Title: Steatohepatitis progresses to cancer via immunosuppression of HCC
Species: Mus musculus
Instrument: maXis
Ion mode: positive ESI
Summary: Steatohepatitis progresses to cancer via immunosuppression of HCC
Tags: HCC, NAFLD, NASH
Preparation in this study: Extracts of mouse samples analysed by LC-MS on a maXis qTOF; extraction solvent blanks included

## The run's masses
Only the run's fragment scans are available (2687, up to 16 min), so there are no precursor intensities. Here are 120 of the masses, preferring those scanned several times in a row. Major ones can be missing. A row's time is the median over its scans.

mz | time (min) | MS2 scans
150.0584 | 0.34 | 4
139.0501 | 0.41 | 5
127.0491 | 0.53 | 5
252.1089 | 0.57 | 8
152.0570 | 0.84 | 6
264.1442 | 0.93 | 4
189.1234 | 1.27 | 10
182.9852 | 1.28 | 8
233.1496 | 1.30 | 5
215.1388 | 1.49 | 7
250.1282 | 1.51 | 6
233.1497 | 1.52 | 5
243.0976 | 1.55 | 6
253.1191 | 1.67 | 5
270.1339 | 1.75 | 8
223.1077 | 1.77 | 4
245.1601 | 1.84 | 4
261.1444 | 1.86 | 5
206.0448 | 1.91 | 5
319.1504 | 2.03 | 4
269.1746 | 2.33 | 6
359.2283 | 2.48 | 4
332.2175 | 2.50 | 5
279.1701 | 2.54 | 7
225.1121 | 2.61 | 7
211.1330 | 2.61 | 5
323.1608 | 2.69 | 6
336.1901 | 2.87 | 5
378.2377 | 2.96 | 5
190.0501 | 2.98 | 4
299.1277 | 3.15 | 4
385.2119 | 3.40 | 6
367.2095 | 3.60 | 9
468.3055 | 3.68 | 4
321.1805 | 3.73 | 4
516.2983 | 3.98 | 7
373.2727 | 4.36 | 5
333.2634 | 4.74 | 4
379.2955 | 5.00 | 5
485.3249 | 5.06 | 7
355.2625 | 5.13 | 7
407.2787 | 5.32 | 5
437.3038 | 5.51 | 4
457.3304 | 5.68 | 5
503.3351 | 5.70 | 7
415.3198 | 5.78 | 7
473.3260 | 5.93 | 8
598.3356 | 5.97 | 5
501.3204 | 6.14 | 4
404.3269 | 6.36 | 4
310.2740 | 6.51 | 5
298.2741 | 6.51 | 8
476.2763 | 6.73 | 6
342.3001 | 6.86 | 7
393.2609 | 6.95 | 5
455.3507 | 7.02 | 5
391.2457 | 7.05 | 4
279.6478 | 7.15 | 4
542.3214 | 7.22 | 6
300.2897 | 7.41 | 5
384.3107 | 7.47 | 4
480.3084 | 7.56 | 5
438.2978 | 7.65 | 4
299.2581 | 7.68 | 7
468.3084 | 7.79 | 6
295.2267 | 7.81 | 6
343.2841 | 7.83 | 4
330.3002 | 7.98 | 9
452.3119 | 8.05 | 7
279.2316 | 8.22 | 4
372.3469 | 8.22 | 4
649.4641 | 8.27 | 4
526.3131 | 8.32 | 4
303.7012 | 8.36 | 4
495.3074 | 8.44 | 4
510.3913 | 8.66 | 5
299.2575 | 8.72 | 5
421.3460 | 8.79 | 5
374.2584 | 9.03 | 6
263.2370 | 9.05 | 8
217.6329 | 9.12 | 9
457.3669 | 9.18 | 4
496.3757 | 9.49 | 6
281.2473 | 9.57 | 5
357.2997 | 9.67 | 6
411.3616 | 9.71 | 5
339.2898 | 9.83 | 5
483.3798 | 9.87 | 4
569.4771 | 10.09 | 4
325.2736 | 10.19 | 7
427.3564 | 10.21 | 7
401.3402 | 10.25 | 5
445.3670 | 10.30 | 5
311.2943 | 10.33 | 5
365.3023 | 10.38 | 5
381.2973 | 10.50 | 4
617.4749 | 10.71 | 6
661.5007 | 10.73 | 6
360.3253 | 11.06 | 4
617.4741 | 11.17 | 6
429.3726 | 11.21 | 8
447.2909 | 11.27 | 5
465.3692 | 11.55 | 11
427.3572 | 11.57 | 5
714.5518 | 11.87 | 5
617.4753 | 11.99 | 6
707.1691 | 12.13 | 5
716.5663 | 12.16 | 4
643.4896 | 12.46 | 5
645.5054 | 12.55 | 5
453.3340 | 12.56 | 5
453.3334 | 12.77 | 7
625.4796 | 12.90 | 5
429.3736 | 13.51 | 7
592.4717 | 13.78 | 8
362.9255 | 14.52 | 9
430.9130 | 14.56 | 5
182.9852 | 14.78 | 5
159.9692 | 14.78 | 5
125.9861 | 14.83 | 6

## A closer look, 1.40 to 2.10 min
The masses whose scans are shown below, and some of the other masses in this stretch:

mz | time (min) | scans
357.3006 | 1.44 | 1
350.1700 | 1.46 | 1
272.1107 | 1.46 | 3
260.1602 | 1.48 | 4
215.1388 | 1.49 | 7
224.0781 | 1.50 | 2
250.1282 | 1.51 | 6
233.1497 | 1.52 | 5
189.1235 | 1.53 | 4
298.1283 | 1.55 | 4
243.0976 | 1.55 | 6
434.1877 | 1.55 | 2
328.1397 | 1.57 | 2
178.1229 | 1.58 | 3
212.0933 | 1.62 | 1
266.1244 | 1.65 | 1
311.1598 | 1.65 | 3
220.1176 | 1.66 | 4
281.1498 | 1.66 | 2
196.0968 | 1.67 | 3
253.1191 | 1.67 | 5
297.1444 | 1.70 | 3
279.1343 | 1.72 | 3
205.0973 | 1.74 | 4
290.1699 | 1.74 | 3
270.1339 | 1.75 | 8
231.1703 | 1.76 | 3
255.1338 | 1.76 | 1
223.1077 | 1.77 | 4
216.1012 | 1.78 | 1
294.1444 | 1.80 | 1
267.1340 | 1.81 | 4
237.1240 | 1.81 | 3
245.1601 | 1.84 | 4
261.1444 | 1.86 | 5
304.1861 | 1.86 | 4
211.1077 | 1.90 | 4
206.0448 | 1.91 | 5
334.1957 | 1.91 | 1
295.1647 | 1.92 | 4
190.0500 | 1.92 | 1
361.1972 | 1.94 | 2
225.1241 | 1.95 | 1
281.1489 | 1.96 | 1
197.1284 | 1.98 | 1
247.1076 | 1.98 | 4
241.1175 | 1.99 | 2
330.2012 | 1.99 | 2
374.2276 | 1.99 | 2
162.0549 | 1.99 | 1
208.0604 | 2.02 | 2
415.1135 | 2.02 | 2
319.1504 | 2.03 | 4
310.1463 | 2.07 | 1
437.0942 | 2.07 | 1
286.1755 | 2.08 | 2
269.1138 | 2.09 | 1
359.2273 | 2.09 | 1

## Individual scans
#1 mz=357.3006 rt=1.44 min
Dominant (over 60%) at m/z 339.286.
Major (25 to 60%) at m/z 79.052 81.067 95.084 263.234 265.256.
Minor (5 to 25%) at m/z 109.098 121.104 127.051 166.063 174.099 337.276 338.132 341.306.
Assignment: Best ion formula, uncertain: C21H41O4+. A better scan would help confirm this. Some main peaks are unassigned, so the spectrum may be mixed.

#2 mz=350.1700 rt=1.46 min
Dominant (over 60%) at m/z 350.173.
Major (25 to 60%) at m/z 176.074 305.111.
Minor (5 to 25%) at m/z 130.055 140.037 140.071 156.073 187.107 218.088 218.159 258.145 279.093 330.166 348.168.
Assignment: By mass alone: 140.071 C7H10NO2+. Formula: undetermined. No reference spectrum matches.

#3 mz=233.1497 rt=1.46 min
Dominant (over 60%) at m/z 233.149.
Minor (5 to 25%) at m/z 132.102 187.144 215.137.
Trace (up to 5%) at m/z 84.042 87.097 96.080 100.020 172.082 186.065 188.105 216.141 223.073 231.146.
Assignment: Ion C10H21N2O4+, likely [M+H]+ of C10H20N2O4; structure open. Estimated probability 0.92. Likely class: Carboxylic acids and derivatives.
Peak formulas, by exact mass:
  233.149 = precursor
  187.144 = C9H19N2O2+
  132.102 = C6H14NO2+
  96.080 = C6H10N+
Ranked candidates for C10H20N2O4 [M+H]+:
  2-[(3-amino-2-hydroxybutanoyl)amino]-4-methylpentanoic acid, CC(C)CC(NC(=O)C(O)C(C)N)C(=O)O: 0.38
  Threonylleucine, CC(C)CC(NC(=O)C(N)C(C)O)C(=O)O: 0.08
  none of these: 0.54

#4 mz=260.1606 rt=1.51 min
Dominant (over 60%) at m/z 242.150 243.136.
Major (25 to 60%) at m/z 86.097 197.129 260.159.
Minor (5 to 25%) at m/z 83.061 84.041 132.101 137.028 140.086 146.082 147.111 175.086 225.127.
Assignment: The ion is C11H22N3O4+. Estimated probability 0.96.
Peak formulas, by exact mass:
  260.159 = precursor
  242.150 = C11H20N3O3+
  197.129 = C10H17N2O2+
  175.086 = C10H11N2O+
  132.101 = C6H14NO2+
  86.097 = C5H12N+
  83.061 = C4H7N2+
Ranked candidates:
  Pyroglutamylleucine, CC(C)CC(NC(=O)C1CCC(=O)N1)C(=O)O as [M+NH4]+: 0.05
  CC(C)CC(NC(=O)CCC(N)C(N)=O)C(=O)O as [M+H]+ (in silico): 0.04
  Gln-Ile, CCC(C)C(NC(=O)C(N)CCC(N)=O)C(=O)O as [M+H]+: 0.03
  none of these: 0.88

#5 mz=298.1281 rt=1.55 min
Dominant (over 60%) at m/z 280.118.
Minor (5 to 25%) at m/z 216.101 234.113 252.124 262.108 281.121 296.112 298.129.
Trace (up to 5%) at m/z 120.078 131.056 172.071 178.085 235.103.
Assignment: The ion is C14H20NO6+. Estimated probability 0.97.
Peak formulas, by exact mass:
  298.129 = precursor
  280.118 = C14H18NO5+
  262.108 = C14H16NO4+
  234.113 = C13H16NO3+
  216.101 = C13H14NO2+

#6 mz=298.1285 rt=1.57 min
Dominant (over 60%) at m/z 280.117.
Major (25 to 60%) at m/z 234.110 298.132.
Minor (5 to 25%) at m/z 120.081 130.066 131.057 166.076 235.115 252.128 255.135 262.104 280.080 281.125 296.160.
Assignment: The ion is C14H20NO6+. Estimated probability 0.97.
Peak formulas, by exact mass:
  298.132 = precursor
  281.125 = C14H19NO5+•
  280.117 = C14H18NO5+
  130.066 = C9H8N+
  120.081 = C8H10N+

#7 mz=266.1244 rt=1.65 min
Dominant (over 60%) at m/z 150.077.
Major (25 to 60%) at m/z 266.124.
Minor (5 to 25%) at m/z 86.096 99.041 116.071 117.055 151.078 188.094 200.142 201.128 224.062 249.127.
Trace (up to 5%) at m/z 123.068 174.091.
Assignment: The ion is C11H16N5O3+. Estimated probability 0.97.
Peak formulas, by exact mass:
  266.124 = precursor
  188.094 = C9H10N5+
  150.077 = C6H8N5+
  117.055 = C5H9O3+
  116.071 = C5H10NO2+
  86.096 = C5H12N+
Ranked candidates for C11H15N5O3 [M+H]+:
  N6-Methyl-deoxyadenosine, CNc1ncnc2c1ncn2C1CC(O)C(CO)O1: 0.14
  2-(hydroxymethyl)-5-(6-imino-1-methylpurin-9-yl)oxolan-3-ol, Cn1cnc2c(ncn2C2CC(O)C(CO)O2)c1=N: 0.05
  2-(hydroxymethyl)-5-(6-imino-3-methylpurin-9-yl)oxolan-3-ol, Cn1cnc(=N)c2ncn(C3CC(O)C(CO)O3)c21: 0.04
  none of these: 0.77

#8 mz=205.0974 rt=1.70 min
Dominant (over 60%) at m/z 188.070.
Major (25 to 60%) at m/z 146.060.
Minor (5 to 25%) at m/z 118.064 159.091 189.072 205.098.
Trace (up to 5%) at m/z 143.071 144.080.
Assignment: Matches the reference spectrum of Tryptophan. Formula C11H12N2O2, ion [M+H]+, structure C(=O)(O)C(N)Cc1c[nH]c2ccccc12. Could also be O=C(O)CNCc1c[nH]c2ccccc12.
Peak formulas, by exact mass:
  205.098 = precursor
  188.070 = C11H10NO2+
  159.091 = C10H11N2+
  146.060 = C9H8NO+
  144.080 = C10H10N+

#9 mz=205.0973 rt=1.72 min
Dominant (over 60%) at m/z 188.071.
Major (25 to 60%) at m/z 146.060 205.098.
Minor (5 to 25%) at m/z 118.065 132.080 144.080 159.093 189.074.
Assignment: Putatively Tryptophan (C11H12N2O2, [M+H]+): c1cccc2[nH]cc(CC(N)C(=O)O)c12 Ambiguous: O=C(O)CNCc1c[nH]c2ccccc12 fits too.
Peak formulas, by exact mass:
  205.098 = precursor
  188.071 = C11H10NO2+
  146.060 = C9H8NO+
  144.080 = C10H10N+
  132.080 = C9H10N+
  118.065 = C8H8N+

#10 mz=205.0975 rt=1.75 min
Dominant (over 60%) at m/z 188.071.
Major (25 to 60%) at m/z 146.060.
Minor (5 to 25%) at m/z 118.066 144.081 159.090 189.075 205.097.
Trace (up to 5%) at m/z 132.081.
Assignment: [M+H]+ of Tryptophan (C11H12N2O2); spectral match. NC(Cc1c[nH]c2ccccc12)C(=O)O The spectrum does not separate it from O=C(O)CNCc1c[nH]c2ccccc12.
Peak formulas, by exact mass:
  205.097 = precursor
  188.071 = C11H10NO2+
  146.060 = C9H8NO+
  144.081 = C10H10N+
  132.081 = C9H10N+
  118.066 = C8H8N+

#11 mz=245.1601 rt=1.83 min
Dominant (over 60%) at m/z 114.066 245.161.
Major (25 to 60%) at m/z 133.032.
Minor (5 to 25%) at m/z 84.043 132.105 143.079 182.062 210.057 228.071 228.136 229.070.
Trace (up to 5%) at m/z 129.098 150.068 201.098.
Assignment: Ion C10H21N4O3+, likely [M+H]+ of C10H20N4O3; structure open. A better scan would help confirm this. Estimated probability 0.76.
Peak formulas, by exact mass:
  245.161 = precursor
  201.098 = C7H13N4O3+
  114.066 = C4H8N3O+

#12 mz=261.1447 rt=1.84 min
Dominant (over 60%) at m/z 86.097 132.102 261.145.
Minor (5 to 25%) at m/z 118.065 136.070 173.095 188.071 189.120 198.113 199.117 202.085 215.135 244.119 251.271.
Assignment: Ion C11H21N2O5+, likely [M+H]+ of C11H20N2O5; structure open. Estimated probability 0.94. Likely class: Carboxylic acids and derivatives.
Peak formulas, by exact mass:
  261.145 = precursor
  198.113 = C10H16NO3+
  132.102 = C6H14NO2+
  118.065 = C8H8N+
  86.097 = C5H12N+
Ranked candidates for C11H20N2O5 [M+H]+:
  gamma-Glu-Ile, CCC(C)C(NC(=O)CCC(N)C(=O)O)C(=O)O: 0.38
  gamma-Glutamylleucine, CC(C)CC(NC(=O)CCC(N)C(=O)O)C(=O)O: 0.15
  none of these: 0.47

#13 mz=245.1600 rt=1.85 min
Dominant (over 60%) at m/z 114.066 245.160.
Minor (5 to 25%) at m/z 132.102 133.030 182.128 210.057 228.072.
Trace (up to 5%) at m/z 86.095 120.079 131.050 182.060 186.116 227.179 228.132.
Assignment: Ion C10H21N4O3+, likely [M+H]+ of C10H20N4O3; structure open. A better scan would help confirm this. Estimated probability 0.76.
Peak formulas, by exact mass:
  245.160 = precursor
  182.128 = C9H16N3O+
  132.102 = C6H14NO2+
  114.066 = C4H8N3O+

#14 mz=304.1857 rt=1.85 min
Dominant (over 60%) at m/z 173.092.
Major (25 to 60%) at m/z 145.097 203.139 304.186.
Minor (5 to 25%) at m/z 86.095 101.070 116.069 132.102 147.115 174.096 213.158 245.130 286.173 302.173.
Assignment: Ion C13H26N3O5+, likely [M+H]+ of C13H25N3O5; structure open. A better scan would help confirm this. Estimated probability 0.76.
Peak formulas, by exact mass:
  304.186 = precursor
  203.139 = C9H19N2O3+
  173.092 = C7H13N2O3+
  145.097 = C6H13N2O2+
  132.102 = C6H14NO2+

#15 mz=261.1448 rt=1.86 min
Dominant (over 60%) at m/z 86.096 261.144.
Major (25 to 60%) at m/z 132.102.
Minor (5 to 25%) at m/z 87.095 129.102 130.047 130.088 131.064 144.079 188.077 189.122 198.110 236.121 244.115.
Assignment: Tentatively gamma-Glutamylleucine, CC(C)CC(NC(=O)CCC(N)C(=O)O)C(=O)O or a related isomer (C11H20N2O5, [M+H]+).

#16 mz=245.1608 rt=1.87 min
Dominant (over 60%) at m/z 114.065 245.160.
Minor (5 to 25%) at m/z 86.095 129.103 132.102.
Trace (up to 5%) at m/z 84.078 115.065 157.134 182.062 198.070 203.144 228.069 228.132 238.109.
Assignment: Ion C10H21N4O3+, likely [M+H]+ of C10H20N4O3; structure open. A better scan would help confirm this. Estimated probability 0.76.
Peak formulas, by exact mass:
  245.160 = precursor
  132.102 = C6H14NO2+
  129.103 = C6H13N2O+
  114.065 = C4H8N3O+

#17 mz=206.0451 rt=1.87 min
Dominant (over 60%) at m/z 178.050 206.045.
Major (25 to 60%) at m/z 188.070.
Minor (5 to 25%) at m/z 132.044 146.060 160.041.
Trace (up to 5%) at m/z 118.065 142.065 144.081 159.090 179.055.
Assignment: Likely xanthurenic acid, O=C(O)c1cc(O)c2cccc(O)c2n1 (C10H7NO4, [M+H]+). Estimated probability 0.71. Likely class: Quinolines and derivatives.
Peak formulas, by exact mass:
  206.045 = precursor
  178.050 = C9H8NO3+
  132.044 = C8H6NO+
  118.065 = C8H8N+
Ranked candidates for C10H7NO4 [M+H]+:
  xanthurenic acid, O=C(O)c1cc(O)c2cccc(O)c2n1: 0.71
  none of these: 0.29

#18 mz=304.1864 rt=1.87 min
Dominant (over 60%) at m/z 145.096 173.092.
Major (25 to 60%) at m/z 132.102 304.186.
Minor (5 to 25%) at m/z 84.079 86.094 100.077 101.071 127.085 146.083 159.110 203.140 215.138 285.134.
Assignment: Ion C13H26N3O5+, likely [M+H]+ of C13H25N3O5; structure open. Estimated probability 0.92.
Peak formulas, by exact mass:
  304.186 = precursor
  215.138 = C10H19N2O3+
  203.140 = C9H19N2O3+
  173.092 = C7H13N2O3+
  145.096 = C6H13N2O2+
  132.102 = C6H14NO2+
  101.071 = C4H9N2O+

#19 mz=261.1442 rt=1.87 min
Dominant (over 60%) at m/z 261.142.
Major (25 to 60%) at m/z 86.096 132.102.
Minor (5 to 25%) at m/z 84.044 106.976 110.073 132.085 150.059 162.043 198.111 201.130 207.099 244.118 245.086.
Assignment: Neutral losses: NH3 to 244.118, C5H7NO3 to 132.102. Formula candidates: C11H21N2O5+ 0.70. Top candidate: [M+H]+ of C11H20N2O5. Assuming C11H21N2O5+: peaks explained: 244.118 C11H18NO5+, 132.102 C6H14NO2+, 86.096 C5H12N+, 84.044 C4H6NO+. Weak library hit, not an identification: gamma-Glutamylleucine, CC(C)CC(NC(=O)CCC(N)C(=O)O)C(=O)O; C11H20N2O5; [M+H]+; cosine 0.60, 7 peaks.

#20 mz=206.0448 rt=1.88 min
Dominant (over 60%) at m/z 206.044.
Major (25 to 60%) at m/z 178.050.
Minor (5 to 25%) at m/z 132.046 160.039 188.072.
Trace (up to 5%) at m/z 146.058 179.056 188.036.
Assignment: [M+H]+ of C10H7NO4; best candidate, uncertain: xanthurenic acid, O=C(O)c1cc(O)c2cccc(O)c2n1. Estimated probability 0.70.
Peak formulas, by exact mass:
  206.044 = precursor
  178.050 = C9H8NO3+
  160.039 = C9H6NO2+
Ranked candidates for C10H7NO4 [M+H]+:
  xanthurenic acid, O=C(O)c1cc(O)c2cccc(O)c2n1: 0.70
  none of these: 0.30

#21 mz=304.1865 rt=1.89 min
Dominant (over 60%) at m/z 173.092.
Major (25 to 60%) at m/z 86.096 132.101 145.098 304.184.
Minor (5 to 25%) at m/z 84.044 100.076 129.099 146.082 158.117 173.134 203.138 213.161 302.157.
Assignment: By mass alone: 173.092 C7H13N2O3+, 158.117 C8H16NO2+, 100.076 C5H10NO+, 86.096 C5H12N+, 84.044 C4H6NO+. Often a marker: 86.096 (leucine or isoleucine immonium); isomers are possible. Formula: undetermined. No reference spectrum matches.

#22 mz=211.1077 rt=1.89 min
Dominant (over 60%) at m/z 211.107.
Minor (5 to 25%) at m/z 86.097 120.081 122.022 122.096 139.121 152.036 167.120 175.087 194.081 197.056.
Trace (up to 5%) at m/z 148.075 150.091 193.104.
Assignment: The ion is C10H15N2O3+. A better scan would help confirm this.

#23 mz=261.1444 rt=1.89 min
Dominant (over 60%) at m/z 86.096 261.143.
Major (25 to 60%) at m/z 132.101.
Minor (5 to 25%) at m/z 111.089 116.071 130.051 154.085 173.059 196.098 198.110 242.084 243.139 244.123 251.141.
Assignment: By mass alone: 116.071 C5H10NO2+, 86.096 C5H12N+. Often a marker: 86.096 (leucine or isoleucine immonium); isomers are possible. Formula: undetermined. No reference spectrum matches.

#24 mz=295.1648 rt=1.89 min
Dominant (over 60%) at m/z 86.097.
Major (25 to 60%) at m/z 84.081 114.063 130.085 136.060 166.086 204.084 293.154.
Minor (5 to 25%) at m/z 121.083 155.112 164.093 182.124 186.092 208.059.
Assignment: By mass alone: 164.093 C7H10N5+, 86.097 C5H12N+, 84.081 C5H10N+. Often a marker: 86.097 (leucine or isoleucine immonium), 84.081 (lysine or pipecolate immonium); isomers are possible. Formula: undetermined. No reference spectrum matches.

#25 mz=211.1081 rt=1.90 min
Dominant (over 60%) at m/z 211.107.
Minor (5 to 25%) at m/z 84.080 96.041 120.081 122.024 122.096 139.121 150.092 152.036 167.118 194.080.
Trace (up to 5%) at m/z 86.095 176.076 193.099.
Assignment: The ion is C10H15N2O3+. A better scan would help confirm this.

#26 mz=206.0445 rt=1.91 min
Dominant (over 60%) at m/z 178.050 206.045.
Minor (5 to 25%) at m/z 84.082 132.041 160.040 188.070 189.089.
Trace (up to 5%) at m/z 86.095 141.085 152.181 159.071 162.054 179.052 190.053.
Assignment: Ion C10H8NO4+, likely [M+H]+ of C10H7NO4; structure open. Estimated probability 0.90.
Peak formulas, by exact mass:
  206.045 = precursor
  178.050 = C9H8NO3+
  162.054 = C9H8NO2+
  160.040 = C9H6NO2+
Ranked candidates for C10H7NO4 [M+H]+:
  xanthurenic acid, O=C(O)c1cc(O)c2cccc(O)c2n1: 0.26
  6-hydroxykynurenic acid, O=C(O)c1cc(=O)c2cc(O)ccc2[nH]1: 0.09
  none of these: 0.65

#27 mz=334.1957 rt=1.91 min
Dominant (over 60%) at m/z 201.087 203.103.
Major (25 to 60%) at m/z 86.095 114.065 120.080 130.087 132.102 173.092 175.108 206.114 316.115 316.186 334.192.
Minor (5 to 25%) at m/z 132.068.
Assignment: Neutral losses: H2O to 316.186. By mass alone: 173.092 C7H13N2O3+, 132.102 C6H14NO2+, 130.087 C6H12NO2+, 120.080 C8H10N+. Often a marker: 120.080 (phenylalanine immonium); isomers are possible. Formula: undetermined. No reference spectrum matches.

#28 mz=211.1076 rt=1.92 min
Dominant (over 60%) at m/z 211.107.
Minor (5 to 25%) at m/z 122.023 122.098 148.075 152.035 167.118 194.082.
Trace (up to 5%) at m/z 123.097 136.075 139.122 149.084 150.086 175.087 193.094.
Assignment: The ion is C10H15N2O3+. A better scan would help confirm this. Estimated probability 0.91.
Peak formulas, by exact mass:
  211.107 = precursor
  167.118 = C9H15N2O+
  152.035 = C7H6NO3+
  149.084 = C9H11NO+•
  148.075 = C9H10NO+
  136.075 = C8H10NO+
  122.023 = C6H4NO2+

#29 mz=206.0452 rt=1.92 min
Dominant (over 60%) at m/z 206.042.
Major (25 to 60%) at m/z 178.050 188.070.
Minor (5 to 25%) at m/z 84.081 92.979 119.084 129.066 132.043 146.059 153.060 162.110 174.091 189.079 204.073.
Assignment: Neutral losses: CO to 178.050. By mass alone: 146.059 C9H8NO+, 129.066 C5H9N2O2+. Formula: undetermined. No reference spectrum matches.

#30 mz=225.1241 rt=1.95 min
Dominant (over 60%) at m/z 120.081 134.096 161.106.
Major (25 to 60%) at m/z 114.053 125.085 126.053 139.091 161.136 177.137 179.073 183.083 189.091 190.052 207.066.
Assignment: By mass alone: 134.096 C9H12N+, 120.081 C8H10N+. Often a marker: 120.081 (phenylalanine immonium); isomers are possible. Formula: undetermined. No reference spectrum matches.

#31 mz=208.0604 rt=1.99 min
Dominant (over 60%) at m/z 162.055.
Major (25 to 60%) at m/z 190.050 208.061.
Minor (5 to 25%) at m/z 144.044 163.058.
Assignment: The ion is C10H10NO4+. Estimated probability 1.00.
Peak formulas, by exact mass:
  208.061 = precursor
  190.050 = C10H8NO3+
  162.055 = C9H8NO2+
  144.044 = C9H6NO+

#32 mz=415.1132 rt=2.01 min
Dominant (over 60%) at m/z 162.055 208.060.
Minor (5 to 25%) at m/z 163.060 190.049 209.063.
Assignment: The ion is C20H19N2O8+. Estimated probability 0.98.
Peak formulas, by exact mass:
  208.060 = C10H10NO4+
  190.049 = C10H8NO3+
  162.055 = C9H8NO2+

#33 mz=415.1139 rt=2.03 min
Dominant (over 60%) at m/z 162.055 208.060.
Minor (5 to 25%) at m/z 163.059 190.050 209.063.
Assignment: The ion is C20H19N2O8+. Estimated probability 0.98.
Peak formulas, by exact mass:
  208.060 = C10H10NO4+
  190.050 = C10H8NO3+
  162.055 = C9H8NO2+

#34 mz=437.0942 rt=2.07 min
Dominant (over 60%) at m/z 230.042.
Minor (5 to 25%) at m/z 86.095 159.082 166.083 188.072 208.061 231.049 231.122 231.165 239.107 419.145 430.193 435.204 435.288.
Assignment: Best ion formula, uncertain: C20H18N2NaO8+. A better scan would help confirm this. Estimated probability 0.67.
Peak formulas, by exact mass:
  239.107 = C16H15O2+
  231.049 = C9H11O7+
  230.042 = C10H9NNaO4+
  208.061 = C10H10NO4+

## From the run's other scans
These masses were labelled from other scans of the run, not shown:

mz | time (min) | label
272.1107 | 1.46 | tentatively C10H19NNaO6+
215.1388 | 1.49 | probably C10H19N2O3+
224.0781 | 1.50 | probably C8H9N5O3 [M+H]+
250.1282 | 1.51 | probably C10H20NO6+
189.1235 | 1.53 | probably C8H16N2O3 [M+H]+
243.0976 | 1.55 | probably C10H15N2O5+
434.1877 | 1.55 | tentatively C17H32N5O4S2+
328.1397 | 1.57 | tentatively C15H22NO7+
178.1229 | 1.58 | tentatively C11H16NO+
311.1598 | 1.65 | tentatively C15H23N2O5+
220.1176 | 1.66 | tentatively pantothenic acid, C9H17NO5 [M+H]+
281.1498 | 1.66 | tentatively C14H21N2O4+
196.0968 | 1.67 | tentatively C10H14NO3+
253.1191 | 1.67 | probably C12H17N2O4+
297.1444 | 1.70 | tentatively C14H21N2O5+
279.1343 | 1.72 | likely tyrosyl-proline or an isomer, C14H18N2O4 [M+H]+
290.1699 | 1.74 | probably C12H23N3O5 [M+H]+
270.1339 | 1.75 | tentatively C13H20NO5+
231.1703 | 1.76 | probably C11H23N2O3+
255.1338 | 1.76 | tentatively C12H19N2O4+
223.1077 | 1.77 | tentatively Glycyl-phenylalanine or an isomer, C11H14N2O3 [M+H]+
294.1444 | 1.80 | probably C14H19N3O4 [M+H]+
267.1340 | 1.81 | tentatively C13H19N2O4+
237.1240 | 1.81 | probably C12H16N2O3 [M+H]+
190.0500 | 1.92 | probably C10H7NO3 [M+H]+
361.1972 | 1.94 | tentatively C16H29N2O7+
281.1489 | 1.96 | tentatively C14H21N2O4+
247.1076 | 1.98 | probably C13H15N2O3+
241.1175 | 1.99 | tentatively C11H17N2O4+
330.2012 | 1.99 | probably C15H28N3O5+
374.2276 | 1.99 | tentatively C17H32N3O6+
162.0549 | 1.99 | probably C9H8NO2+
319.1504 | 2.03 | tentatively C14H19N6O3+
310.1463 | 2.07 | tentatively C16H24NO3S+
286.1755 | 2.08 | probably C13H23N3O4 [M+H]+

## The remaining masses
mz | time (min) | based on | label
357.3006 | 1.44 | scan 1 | tentatively C21H41O4+ (the spectrum may be mixed)
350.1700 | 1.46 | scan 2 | unassigned
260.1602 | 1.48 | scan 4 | C11H22N3O4+
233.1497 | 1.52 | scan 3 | probably C10H20N2O4 [M+H]+
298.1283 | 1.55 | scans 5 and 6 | C14H20NO6+
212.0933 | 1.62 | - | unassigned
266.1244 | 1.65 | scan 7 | C11H16N5O3+
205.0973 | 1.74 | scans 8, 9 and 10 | putatively Tryptophan or an isomer, C11H12N2O2 [M+H]+
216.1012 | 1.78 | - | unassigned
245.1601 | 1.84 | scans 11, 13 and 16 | probably C10H20N4O3 [M+H]+
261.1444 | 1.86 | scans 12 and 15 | tentatively gamma-Glutamylleucine or an isomer, C11H20N2O5 [M+H]+
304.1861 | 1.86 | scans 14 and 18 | probably C13H25N3O5 [M+H]+
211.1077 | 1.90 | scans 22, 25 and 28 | probably C10H15N2O3+
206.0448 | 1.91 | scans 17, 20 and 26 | likely xanthurenic acid, C10H7NO4 [M+H]+
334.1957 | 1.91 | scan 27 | unassigned
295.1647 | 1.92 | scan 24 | unassigned
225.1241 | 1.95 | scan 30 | unassigned
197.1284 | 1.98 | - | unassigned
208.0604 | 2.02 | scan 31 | C10H10NO4+
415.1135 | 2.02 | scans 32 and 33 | C20H19N2O8+
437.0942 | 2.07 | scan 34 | tentatively C20H18N2NaO8+
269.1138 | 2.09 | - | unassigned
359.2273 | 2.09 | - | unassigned